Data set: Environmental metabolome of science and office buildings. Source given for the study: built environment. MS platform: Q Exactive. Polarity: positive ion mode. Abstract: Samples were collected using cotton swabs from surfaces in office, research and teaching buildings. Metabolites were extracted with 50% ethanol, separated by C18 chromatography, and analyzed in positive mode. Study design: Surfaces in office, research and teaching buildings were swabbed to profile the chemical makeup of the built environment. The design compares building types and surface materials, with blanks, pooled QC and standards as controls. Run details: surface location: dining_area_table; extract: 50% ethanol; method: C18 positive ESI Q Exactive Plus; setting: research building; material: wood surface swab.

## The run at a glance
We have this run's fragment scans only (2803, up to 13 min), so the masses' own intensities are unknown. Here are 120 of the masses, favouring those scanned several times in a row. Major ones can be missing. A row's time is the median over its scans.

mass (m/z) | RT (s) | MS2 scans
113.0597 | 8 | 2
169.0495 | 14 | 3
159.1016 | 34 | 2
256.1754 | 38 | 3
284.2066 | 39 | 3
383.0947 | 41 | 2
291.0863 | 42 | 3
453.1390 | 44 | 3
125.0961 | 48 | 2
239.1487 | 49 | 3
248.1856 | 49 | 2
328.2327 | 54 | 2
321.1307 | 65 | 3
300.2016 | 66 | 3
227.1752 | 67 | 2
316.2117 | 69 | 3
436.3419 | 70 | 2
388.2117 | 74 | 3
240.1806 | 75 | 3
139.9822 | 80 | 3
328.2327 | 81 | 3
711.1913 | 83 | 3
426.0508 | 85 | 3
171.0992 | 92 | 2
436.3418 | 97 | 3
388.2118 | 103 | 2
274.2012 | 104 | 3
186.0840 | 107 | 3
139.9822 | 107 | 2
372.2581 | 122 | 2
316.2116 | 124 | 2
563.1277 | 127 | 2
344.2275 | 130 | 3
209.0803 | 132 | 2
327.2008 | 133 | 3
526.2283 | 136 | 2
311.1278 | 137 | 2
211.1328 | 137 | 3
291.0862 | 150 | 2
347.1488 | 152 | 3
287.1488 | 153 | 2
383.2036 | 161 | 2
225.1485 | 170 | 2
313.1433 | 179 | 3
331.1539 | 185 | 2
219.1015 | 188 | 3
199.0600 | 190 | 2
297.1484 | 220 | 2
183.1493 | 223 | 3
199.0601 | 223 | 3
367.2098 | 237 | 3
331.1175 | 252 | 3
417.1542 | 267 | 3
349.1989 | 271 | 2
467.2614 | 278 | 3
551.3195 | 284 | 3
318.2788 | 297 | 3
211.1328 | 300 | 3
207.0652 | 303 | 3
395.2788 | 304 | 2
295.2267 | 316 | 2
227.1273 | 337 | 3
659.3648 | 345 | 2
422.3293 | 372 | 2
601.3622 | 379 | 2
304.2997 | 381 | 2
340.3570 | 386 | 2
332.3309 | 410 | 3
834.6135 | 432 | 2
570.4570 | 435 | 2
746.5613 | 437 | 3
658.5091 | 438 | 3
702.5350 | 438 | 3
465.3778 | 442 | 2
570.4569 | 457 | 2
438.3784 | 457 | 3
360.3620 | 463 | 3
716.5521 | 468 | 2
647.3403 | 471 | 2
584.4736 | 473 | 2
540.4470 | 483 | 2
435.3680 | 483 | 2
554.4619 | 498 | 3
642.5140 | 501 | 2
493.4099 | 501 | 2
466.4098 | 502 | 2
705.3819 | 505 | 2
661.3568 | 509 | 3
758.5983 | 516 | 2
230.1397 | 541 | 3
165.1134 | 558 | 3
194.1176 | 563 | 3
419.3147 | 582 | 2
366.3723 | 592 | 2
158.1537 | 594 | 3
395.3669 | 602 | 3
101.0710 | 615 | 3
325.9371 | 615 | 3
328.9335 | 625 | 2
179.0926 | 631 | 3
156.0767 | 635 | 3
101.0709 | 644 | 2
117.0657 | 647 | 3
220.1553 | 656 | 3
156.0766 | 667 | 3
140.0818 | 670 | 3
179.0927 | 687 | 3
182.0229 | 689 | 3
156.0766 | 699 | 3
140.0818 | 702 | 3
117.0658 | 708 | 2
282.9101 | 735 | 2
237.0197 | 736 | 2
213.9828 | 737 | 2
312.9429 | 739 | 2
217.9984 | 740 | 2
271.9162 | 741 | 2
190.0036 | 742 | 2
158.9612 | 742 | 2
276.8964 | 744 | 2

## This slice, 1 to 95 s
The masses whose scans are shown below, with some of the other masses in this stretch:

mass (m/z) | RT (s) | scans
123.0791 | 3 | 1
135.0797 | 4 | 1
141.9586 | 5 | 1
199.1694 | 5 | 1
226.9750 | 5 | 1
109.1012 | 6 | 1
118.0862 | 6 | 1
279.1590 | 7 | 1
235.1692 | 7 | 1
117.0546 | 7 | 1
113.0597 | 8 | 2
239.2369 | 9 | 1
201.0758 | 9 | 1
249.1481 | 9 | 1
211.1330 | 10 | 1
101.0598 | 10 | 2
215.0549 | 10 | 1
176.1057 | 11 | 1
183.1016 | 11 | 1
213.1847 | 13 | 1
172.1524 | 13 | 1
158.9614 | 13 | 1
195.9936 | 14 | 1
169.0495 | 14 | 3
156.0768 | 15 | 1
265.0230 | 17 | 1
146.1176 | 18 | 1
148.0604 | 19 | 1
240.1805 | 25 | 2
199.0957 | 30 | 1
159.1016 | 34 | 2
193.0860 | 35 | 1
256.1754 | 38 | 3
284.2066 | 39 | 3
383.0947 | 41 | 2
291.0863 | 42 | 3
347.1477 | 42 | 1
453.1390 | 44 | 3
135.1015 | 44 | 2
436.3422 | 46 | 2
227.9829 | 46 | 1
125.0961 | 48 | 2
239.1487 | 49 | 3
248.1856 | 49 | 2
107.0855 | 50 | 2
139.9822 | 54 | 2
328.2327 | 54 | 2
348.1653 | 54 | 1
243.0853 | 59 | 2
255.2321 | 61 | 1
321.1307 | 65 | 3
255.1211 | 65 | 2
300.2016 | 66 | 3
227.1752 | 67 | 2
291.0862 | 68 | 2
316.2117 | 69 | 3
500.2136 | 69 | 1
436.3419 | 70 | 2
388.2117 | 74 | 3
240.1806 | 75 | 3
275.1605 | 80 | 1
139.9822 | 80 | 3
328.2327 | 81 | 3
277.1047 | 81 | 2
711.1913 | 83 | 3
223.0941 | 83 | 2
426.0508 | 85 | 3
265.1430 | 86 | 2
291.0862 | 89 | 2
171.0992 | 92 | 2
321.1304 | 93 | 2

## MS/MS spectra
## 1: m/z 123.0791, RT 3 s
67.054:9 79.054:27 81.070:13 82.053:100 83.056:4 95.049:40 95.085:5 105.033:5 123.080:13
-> Composition C8H11O+; not identified further.

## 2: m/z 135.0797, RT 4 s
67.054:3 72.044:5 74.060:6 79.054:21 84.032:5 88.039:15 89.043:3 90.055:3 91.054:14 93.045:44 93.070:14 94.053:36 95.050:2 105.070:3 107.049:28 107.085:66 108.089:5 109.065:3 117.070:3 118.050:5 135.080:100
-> Neutral losses: CO to 107.085, C2H4 to 107.049, C2H2O to 93.070. Fragments with one fitting formula: 107.085 C8H11+, 107.049 C7H7O+, 93.070 C7H9+, 93.045 C5H5N2+, 91.054 C7H7+, 79.054 C6H7+. Commonly read as 91.054 (benzyl or tropylium), though other structures fit. Formula: undetermined. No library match.

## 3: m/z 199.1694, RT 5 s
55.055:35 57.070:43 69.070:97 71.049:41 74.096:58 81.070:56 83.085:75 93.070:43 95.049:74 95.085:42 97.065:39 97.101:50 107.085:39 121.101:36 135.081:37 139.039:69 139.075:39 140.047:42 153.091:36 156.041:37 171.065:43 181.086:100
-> Ion C12H23O2+, likely [M+H]+ of C12H22O2; structure open. Confidence 0.85.
Peak formulas, by exact mass:
- 121.101 = C9H13+
- 107.085 = C8H11+
- 97.101 = C7H13+ loss of C5H10O2
- 97.065 = C6H9O+ loss of C6H14O
- 95.085 = C7H11+ loss of C5H12O2
- 95.049 = C6H7O+
- 93.070 = C7H9+
- 83.085 = C6H11+ loss of C6H12O2
- 81.070 = C6H9+ loss of C6H14O2
- 71.049 = C4H7O+ loss of C8H16O
- 69.070 = C5H9+ loss of C7H14O2
- 57.070 = C4H9+ loss of C8H14O2
- 55.055 = C4H7+ loss of C8H16O2
Candidates for C12H22O2 [M+H]+, with the chance of each:
- 0.14 5-Dodecanolide, CCCCCCCC1CCCC(=O)O1
- 0.04 3Z-Decenyl acetate, CCCCCCC=CCCOC(C)=O
- 0.82 something else

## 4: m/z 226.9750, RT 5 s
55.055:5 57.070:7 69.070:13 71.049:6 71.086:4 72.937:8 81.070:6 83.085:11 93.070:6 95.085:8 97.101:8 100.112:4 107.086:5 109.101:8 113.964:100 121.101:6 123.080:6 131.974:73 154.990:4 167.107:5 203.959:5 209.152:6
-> Likely iron adduct ion: FeC6H7N2O4+. Confidence 0.68.

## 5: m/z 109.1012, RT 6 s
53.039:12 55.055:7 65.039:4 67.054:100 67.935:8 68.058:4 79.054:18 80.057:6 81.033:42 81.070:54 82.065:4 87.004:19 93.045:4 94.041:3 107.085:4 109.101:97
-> Composition C8H13+; not identified further. This scan alone may not settle the call. Confidence 0.98.
Peak formulas, by exact mass:
- 109.101 = C8H13+ (precursor)
- 81.070 = C6H9+ loss of C2H4
- 79.054 = C6H7+ loss of C2H6
- 67.054 = C5H7+ loss of C3H6
- 55.055 = C4H7+ loss of C4H6
- 53.039 = C4H5+ loss of C4H8

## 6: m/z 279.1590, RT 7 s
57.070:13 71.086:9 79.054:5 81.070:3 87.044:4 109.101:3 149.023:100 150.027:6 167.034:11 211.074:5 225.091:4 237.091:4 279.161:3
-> Tentatively MEHP, CCCCC(CC)COC(=O)c1ccccc1C(=O)O (C16H22O4, [M+H]+). Confidence 0.64. Class: Benzene and substituted derivatives.
Peak formulas, by exact mass:
- 279.161 = C16H23O4+ (precursor)
- 167.034 = C8H7O4+ loss of C8H16
- 149.023 = C8H5O3+ loss of C8H18O
- 87.044 = C4H7O2+ loss of C12H16O2
- 79.054 = C6H7+
- 71.086 = C5H11+
- 57.070 = C4H9+
Candidates for C16H22O4 [M+H]+, with the chance of each:
- 0.64 MEHP, CCCCC(CC)COC(=O)c1ccccc1C(=O)O
- 0.04 Octyl hydrogen phthalate, CCCCCCCCOC(=O)c1ccccc1C(=O)O
- 0.32 something else

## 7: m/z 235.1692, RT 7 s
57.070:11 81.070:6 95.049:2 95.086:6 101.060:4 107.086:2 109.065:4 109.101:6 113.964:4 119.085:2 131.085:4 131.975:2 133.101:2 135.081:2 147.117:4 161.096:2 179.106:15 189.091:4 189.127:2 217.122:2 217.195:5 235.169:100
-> Ion C15H23O2+, likely [M+H]+ of C15H22O2; structure open. Confidence 0.89.
Peak formulas, by exact mass:
- 235.169 = C15H23O2+ (precursor)
- 189.127 = C13H17O+ loss of C2H6O
- 179.106 = C11H15O2+ loss of C4H8
- 161.096 = C11H13O+ loss of C4H10O
- 147.117 = C11H15+ loss of C4H8O2
- 135.081 = C9H11O+ loss of C6H12O
- 133.101 = C10H13+ loss of C5H10O2
- 131.085 = C10H11+ loss of C5H12O2
- 119.085 = C9H11+ loss of C6H12O2
- 109.101 = C8H13+ loss of C7H10O2
- 109.065 = C7H9O+ loss of C8H14O
- 107.086 = C8H11+ loss of C7H12O2
- 101.060 = C5H9O2+ loss of C10H14
- 95.086 = C7H11+ loss of C8H12O2
- 95.049 = C6H7O+ loss of C9H16O
- 81.070 = C6H9+ loss of C9H14O2
- 57.070 = C4H9+ loss of C11H14O2

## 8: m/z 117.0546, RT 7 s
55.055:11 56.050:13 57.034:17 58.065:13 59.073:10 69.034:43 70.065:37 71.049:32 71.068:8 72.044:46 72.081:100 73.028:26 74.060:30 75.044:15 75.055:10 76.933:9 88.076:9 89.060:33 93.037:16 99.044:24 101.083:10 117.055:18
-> Neutral losses: H2O to 99.044, CO to 89.060, CH2O2 to 71.049, C2H4O2 to 57.034. Fragments with one fitting formula: 99.044 C5H7O2+, 89.060 C4H9O2+, 75.055 C2H7N2O+, 75.044 C3H7O2+, 73.028 C3H5O2+, 72.044 C3H6NO+, 71.049 C4H7O+, 69.034 C4H5O+, 57.034 C3H5O+, 56.050 C3H6N+, 55.055 C4H7+. Commonly read as 89.060 (polyethylene glycol unit), though other structures fit. Formula: undetermined. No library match.

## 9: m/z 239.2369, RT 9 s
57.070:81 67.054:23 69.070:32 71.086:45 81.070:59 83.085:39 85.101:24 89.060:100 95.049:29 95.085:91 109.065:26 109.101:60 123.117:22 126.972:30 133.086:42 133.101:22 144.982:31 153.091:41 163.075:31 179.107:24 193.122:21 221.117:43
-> Composition C16H31O+; not identified further.

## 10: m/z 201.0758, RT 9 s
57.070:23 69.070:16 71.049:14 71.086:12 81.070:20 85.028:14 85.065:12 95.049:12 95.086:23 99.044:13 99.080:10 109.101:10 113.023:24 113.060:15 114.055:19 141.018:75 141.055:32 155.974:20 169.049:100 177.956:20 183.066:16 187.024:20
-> Composition C9H13O5+; not identified further. Confidence 0.96.
Peak formulas, by exact mass:
- 183.066 = C9H11O4+ loss of H2O
- 169.049 = C8H9O4+ loss of CH4O
- 141.055 = C7H9O3+ loss of C2H4O2
- 141.018 = C6H5O4+ loss of C3H8O
- 113.060 = C6H9O2+ loss of C3H4O3
- 113.023 = C5H5O3+ loss of C4H8O2
- 99.080 = C6H11O+ loss of C3H2O4
- 99.044 = C5H7O2+ loss of C4H6O3
- 95.086 = C7H11+ loss of C2H2O5
- 95.049 = C6H7O+ loss of C3H6O4
- 85.065 = C5H9O+ loss of C4H4O4
- 85.028 = C4H5O2+ loss of C5H8O3
- 81.070 = C6H9+ loss of C3H4O5
- 71.086 = C5H11+ loss of C4H2O5
- 71.049 = C4H7O+ loss of C5H6O4
- 69.070 = C5H9+ loss of C4H4O5
- 57.070 = C4H9+ loss of C5H4O5

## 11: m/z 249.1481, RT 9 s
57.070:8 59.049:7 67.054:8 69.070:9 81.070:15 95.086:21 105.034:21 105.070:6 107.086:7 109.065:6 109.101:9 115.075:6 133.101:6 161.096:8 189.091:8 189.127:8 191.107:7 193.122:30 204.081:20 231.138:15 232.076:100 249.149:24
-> Ion C15H21O3+, likely [M+H]+ of C15H20O3; structure open.

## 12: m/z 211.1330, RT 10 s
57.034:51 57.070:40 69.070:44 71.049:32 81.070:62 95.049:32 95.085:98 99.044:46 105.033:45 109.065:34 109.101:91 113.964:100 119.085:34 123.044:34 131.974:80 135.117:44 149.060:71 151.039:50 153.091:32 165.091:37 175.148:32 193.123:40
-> Ion C12H19O3+, likely [M+H]+ of C12H18O3; structure open. Confidence 0.98.
Peak formulas, by exact mass:
- 193.123 = C12H17O2+ loss of H2O
- 165.091 = C10H13O2+ loss of C2H6O
- 153.091 = C9H13O2+ loss of C3H6O
- 149.060 = C9H9O2+
- 135.117 = C10H15+ loss of C2H4O3
- 123.044 = C7H7O2+ loss of C5H12O
- 119.085 = C9H11+ loss of C3H8O3
- 109.101 = C8H13+ loss of C4H6O3
- 109.065 = C7H9O+ loss of C5H10O2
- 105.033 = C7H5O+
- 99.044 = C5H7O2+ loss of C7H12O
- 95.085 = C7H11+ loss of C5H8O3
- 95.049 = C6H7O+ loss of C6H12O2
- 81.070 = C6H9+ loss of C6H10O3
- 71.049 = C4H7O+ loss of C8H12O2
- 69.070 = C5H9+ loss of C7H10O3
- 57.070 = C4H9+ loss of C8H10O3
- 57.034 = C3H5O+ loss of C9H14O2

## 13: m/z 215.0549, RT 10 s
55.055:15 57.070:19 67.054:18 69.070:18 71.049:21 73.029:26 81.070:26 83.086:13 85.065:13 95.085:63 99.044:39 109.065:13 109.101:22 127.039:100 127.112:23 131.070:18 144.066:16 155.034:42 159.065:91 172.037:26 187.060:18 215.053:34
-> Ion C9H11O6+, likely [M+H]+ of C9H10O6; structure open. Confidence 0.75.
Peak formulas, by exact mass:
- 215.053 = C9H11O6+ (precursor)
- 187.060 = C8H11O5+ loss of CO
- 172.037 = C7H8O5+•
- 159.065 = C7H11O4+ loss of C2O2
- 155.034 = C7H7O4+ loss of C2H4O2
- 131.070 = C6H11O3+ loss of C3O3
- 127.039 = C6H7O3+ loss of C3H4O3
- 109.065 = C7H9O+ loss of C2H2O5
- 99.044 = C5H7O2+ loss of C4H4O4
- 85.065 = C5H9O+ loss of C4H2O5
- 83.086 = C6H11+ loss of C3O6
- 81.070 = C6H9+ loss of C3H2O6
- 73.029 = C3H5O2+ loss of C6H6O4
- 71.049 = C4H7O+ loss of C5H4O5
- 69.070 = C5H9+ loss of C4H2O6
- 67.054 = C5H7+ loss of C4H4O6
- 55.055 = C4H7+ loss of C5H4O6

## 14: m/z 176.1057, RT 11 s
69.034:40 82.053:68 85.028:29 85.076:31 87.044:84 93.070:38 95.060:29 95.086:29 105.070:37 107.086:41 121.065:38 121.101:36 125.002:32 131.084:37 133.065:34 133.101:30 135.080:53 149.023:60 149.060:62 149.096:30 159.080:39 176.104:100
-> Neutral losses: NH3 to 159.080, HCN to 149.096, HNCO to 133.101, CH3NO to 131.084. Fragments with one fitting formula: 149.096 C10H13O+, 133.101 C10H13+, 121.101 C9H13+, 121.065 C8H9O+, 107.086 C8H11+, 105.070 C8H9+, 95.086 C7H11+, 93.070 C7H9+, 69.034 C4H5O+. Formula: undetermined. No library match.

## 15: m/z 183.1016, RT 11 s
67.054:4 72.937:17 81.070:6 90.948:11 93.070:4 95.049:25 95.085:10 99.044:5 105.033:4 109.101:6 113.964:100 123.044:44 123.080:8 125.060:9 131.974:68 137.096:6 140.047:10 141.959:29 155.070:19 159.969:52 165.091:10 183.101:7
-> Ion C10H15O3+, likely [M+H]+ of C10H14O3; structure open. Some main peaks are unassigned, so the spectrum may be mixed.

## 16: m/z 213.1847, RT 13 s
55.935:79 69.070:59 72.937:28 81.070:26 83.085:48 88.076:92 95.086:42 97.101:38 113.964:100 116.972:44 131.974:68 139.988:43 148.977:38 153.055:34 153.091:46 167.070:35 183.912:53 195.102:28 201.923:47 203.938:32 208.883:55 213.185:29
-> Ion C13H25O2+, likely [M+H]+ of C13H24O2; structure open. Some main peaks are unassigned, so the spectrum may be mixed.

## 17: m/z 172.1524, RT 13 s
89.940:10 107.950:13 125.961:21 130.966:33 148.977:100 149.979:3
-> Ion formula probably C9H19N2O+. The selected precursor is its M+1 isotope peak.

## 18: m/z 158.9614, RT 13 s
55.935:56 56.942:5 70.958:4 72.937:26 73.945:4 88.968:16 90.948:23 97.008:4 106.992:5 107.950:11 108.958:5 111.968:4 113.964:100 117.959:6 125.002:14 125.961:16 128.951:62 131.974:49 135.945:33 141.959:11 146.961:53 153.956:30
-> Likely salt cluster ion. Confidence 0.80.

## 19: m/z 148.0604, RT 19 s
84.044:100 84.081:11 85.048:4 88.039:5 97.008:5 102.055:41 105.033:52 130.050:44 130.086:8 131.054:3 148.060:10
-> Tentatively glutamic acid, NC(CCC(=O)O)C(=O)O (C5H9NO4, [M+H]+). Confidence 0.58.
Peak formulas, by exact mass:
- 148.060 = C5H10NO4+ (precursor)
- 130.050 = C5H8NO3+ loss of H2O
- 102.055 = C4H8NO2+ loss of CH2O2
- 88.039 = C3H6NO2+ loss of C2H4O2
- 84.044 = C4H6NO+ loss of CH2O2 + H2O
Candidates for C5H9NO4 [M+H]+, with the chance of each:
- 0.58 glutamic acid, NC(CCC(=O)O)C(=O)O
- 0.42 something else

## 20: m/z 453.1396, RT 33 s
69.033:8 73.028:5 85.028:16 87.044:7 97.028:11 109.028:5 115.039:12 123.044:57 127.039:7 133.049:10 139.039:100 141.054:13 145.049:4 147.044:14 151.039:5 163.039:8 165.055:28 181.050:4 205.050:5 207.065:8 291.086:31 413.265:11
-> Ion C21H25O11+, likely [M+H]+ of C21H24O11; structure open. Confidence 0.99.
Peak formulas, by exact mass:
- 291.086 = C15H15O6+ loss of C6H10O5
- 207.065 = C11H11O4+
- 205.050 = C11H9O4+
- 165.055 = C9H9O3+
- 163.039 = C9H7O3+
- 151.039 = C8H7O3+
- 147.044 = C9H7O2+
- 141.054 = C7H9O3+
- 139.039 = C7H7O3+
- 133.049 = C5H9O4+
- 127.039 = C6H7O3+
- 123.044 = C7H7O2+
- 115.039 = C5H7O3+
- 109.028 = C6H5O2+
- 97.028 = C5H5O2+
- 87.044 = C4H7O2+
- 85.028 = C4H5O2+
- 73.028 = C3H5O2+
- 69.033 = C4H5O+

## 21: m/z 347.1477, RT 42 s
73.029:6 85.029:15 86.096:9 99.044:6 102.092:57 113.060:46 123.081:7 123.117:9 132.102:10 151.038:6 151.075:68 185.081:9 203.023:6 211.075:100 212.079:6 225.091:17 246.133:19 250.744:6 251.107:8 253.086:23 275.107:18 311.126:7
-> Fragments with one fitting formula: 151.075 C9H11O2+, 151.038 C8H7O3+, 132.102 C6H14NO2+, 123.117 C9H15+, 123.081 C8H11O+, 113.060 C6H9O2+, 102.092 C5H12NO+, 99.044 C5H7O2+, 86.096 C5H12N+, 85.029 C4H5O2+, 73.029 C3H5O2+. Formula: undetermined. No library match.

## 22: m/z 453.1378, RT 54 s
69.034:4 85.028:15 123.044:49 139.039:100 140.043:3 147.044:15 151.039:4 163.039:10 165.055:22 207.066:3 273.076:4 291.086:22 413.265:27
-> Ion C21H25O11+, likely [M+H]+ of C21H24O11; structure open. Confidence 0.97.
Peak formulas, by exact mass:
- 291.086 = C15H15O6+ loss of C6H10O5
- 273.076 = C15H13O5+ loss of C6H12O6
- 165.055 = C9H9O3+
- 163.039 = C9H7O3+
- 147.044 = C9H7O2+
- 139.039 = C7H7O3+
- 123.044 = C7H7O2+
- 85.028 = C4H5O2+
Candidates for C21H24O11 [M+H]+, with the chance of each:
- 0.50 Catechin 7-O-glucopyranoside, OCC1OC(Oc2cc(O)c3c(c2)OC(c2ccc(O)c(O)c2)C(O)C3)C(O)C(O)C1O
- 0.17 Catechin-5-O-glucoside, OCC1OC(Oc2cc(O)cc3c2CC(O)C(c2ccc(O)c(O)c2)O3)C(O)C(O)C1O
- 0.07 Catechin 4'-O-glucopyranoside, OCC1OC(Oc2ccc(C3Oc4cc(O)cc(O)c4CC3O)cc2O)C(O)C(O)C1O
- 0.05 Catechin 3'-glucoside, OCC1OC(Oc2cc(C3Oc4cc(O)cc(O)c4CC3O)ccc2O)C(O)C(O)C1O
- 0.21 something else

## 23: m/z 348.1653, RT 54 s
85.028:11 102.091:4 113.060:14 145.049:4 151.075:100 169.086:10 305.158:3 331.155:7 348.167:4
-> Level 3: related to the [M+NH4]+ ion of 3-[4-[(2S,3R,4S,5S,6R)-3,4,5-trihydroxy-6-(hydroxymethyl)oxan-2-yl]oxyphenyl]prop-2-enoic acid, O=C(O)C=Cc1ccc(OC2OC(CO)C(O)C(O)C2O)cc1, with +H4 (+4.0313 Da). Formula C15H22O8, [M+NH4]+. Treat the relationship as a lead only.
Peak formulas, by exact mass:
- 348.167 = C15H26NO8+ (precursor)
- 169.086 = C9H13O3+ loss of C6H13NO5
- 151.075 = C9H11O2+ loss of C6H15NO6
- 145.049 = C6H9O4+
- 113.060 = C6H9O2+
- 85.028 = C4H5O2+

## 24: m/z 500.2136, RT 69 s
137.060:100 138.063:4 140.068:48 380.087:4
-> Ion formula probably C23H34NO11+. This ion alone may not settle the call. Confidence 0.50.
Peak formulas, by exact mass:
- 137.060 = C8H9O2+

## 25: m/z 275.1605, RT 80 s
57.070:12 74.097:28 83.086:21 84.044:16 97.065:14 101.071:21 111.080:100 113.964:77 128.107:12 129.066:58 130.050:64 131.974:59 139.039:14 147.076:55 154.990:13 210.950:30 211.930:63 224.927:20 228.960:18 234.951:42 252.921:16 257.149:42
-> Ion C12H23N2O5+, likely [M+H]+ of C12H22N2O5; structure open. Confidence 0.96.
Peak formulas, by exact mass:
- 257.149 = C12H21N2O4+ loss of H2O
- 147.076 = C5H11N2O3+ loss of C7H12O2
- 139.039 = C7H7O3+
- 130.050 = C5H8NO3+ loss of C7H15NO2
- 129.066 = C5H9N2O2+ loss of C7H14O3
- 128.107 = C7H14NO+ loss of C5H9NO4
- 111.080 = C7H11O+ loss of C5H12N2O4
- 101.071 = C4H9N2O+ loss of C8H14O4
- 97.065 = C6H9O+ loss of C6H14N2O4
- 84.044 = C4H6NO+ loss of C8H17NO4
- 83.086 = C6H11+ loss of C6H12N2O5
- 74.097 = C4H12N+
- 57.070 = C4H9+
Candidates for C12H22N2O5 [M+H]+, with the chance of each:
- 0.10 N(2)-(3-hydroxy-3-methylhexanoyl)-glutamine, CCCC(C)(O)CC(=O)NC(CCC(N)=O)C(=O)O
- 0.03 5-amino-2-(3-hydroxyheptanoylamino)-5-oxopentanoic acid, CCCCC(O)CC(=O)NC(CCC(N)=O)C(=O)O (in silico)
- 0.87 something else

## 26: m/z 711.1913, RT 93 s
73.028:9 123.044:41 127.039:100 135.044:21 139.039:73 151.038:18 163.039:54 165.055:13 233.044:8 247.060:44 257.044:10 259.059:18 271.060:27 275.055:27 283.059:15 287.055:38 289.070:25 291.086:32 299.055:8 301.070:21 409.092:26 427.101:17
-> Ion C35H35O16+, likely [M+H]+ of C35H34O16; structure open. Confidence 0.98.
Peak formulas, by exact mass:
- 427.101 = C22H19O9+
- 409.092 = C22H17O8+
- 301.070 = C16H13O6+
- 299.055 = C16H11O6+
- 291.086 = C15H15O6+
- 289.070 = C15H13O6+
- 287.055 = C15H11O6+
- 283.059 = C16H11O5+
- 275.055 = C14H11O6+
- 271.060 = C15H11O5+
- 259.059 = C14H11O5+
- 257.044 = C14H9O5+
- 247.060 = C13H11O5+
- 233.044 = C12H9O5+
- 165.055 = C9H9O3+
- 163.039 = C9H7O3+
- 151.038 = C8H7O3+
- 139.039 = C7H7O3+
- 135.044 = C8H7O2+
- 127.039 = C6H7O3+
- 123.044 = C7H7O2+
- 73.028 = C3H5O2+
Candidates for C35H34O16 [M+H]+, with the chance of each:
- 0.16 Oc1cc(O)c2c(c1)OC(c1ccc(O)c(O)c1)C(OC1OCC(O)C(O)C1O)C2c1c(O)cc(O)c2c1OC(c1ccc(O)c(O)c1)C(O)C2 (in silico)
- 0.06 Oc1cc(O)c2c(c1)OC(c1ccc(O)c(O)c1)C(O)C2c1c(OC2OCC(O)C(O)C2O)cc(O)c2c1OC(c1ccc(O)c(O)c1)C(O)C2
- 0.78 something else

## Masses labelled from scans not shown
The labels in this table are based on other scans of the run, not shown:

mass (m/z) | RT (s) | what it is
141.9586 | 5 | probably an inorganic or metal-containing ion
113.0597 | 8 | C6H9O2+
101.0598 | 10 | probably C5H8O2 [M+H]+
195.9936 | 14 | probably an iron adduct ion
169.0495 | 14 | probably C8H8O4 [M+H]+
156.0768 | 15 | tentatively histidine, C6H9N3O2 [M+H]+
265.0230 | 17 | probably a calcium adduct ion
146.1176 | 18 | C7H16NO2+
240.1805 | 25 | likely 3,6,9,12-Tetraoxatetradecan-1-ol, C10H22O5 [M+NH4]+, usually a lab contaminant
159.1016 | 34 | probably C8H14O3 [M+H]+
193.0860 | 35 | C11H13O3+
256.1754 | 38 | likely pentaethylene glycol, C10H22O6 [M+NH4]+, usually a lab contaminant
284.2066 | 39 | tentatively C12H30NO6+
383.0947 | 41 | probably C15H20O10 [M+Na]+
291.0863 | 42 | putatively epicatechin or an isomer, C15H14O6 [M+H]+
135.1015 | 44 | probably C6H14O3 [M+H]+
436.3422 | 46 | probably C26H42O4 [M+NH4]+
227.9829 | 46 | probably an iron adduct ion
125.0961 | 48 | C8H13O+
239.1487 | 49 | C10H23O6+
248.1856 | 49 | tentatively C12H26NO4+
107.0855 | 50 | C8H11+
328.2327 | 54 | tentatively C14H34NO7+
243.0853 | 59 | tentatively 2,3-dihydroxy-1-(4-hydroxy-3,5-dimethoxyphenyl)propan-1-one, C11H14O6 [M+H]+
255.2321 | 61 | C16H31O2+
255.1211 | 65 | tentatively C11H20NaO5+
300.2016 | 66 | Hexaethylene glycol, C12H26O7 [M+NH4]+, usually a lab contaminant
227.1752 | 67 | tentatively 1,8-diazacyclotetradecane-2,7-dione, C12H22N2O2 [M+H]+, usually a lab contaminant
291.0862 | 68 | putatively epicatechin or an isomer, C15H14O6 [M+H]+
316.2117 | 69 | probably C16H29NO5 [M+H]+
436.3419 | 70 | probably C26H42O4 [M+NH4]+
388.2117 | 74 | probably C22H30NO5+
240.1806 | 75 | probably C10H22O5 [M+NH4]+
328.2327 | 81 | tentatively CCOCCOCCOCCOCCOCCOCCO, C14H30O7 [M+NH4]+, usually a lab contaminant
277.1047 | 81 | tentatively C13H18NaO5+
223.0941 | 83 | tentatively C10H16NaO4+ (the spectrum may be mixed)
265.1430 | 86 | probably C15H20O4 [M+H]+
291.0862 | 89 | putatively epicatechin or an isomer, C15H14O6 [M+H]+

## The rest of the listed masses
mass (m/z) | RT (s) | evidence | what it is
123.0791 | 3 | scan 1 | probably C8H11O+
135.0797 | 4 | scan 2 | unknown
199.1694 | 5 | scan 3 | probably C12H22O2 [M+H]+
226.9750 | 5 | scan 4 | probably an iron adduct ion
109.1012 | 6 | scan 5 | probably C8H13+
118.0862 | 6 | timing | probably [M+NH4]+ of the molecule that gives 101.0598 (C5H8O2)
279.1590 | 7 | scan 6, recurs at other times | tentatively MEHP, C16H22O4 [M+H]+, usually a lab contaminant (perhaps background, or a peak's tail)
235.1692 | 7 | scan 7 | probably C15H22O2 [M+H]+
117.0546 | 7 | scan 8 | unknown
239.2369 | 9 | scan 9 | probably C16H31O+
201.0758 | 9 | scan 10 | C9H13O5+
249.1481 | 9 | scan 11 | probably C15H20O3 [M+H]+
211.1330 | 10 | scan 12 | probably C12H18O3 [M+H]+
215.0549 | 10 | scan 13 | probably C9H10O6 [M+H]+
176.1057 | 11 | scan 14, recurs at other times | unknown (perhaps background, or a peak's tail)
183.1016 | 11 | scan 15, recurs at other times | probably C10H14O3 [M+H]+ (the spectrum may be mixed) (perhaps background, or a peak's tail)
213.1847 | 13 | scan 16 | probably C13H24O2 [M+H]+ (the spectrum may be mixed)
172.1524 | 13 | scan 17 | perhaps an isotope peak of C9H19N2O+
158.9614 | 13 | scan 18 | probably a salt cluster ion
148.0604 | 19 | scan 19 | tentatively glutamic acid, C5H9NO4 [M+H]+
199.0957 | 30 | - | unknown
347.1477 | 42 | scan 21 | unknown
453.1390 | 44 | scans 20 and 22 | probably C21H24O11 [M+H]+
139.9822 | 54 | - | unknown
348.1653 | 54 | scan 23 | probably C15H22O8 [M+NH4]+
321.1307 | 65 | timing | probably [M+K]+ of the molecule that gives 300.2016 (Hexaethylene glycol), usually a lab contaminant
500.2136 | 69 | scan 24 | tentatively C23H34NO11+
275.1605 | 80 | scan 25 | probably C12H22N2O5 [M+H]+
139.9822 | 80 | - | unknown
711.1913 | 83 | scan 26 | probably C35H34O16 [M+H]+
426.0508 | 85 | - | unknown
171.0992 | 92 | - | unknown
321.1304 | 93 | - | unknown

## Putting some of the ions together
- At 10 s, 2 masses probably come from one molecule, C5H8O2: 101.0598 [M+H]+ and 118.0862 [M+NH4]+.
- At 66 s, 2 masses probably come from one molecule, Hexaethylene glycol (C12H26O7), usually a lab contaminant: 300.2016 [M+NH4]+ and 321.1307 [M+K]+.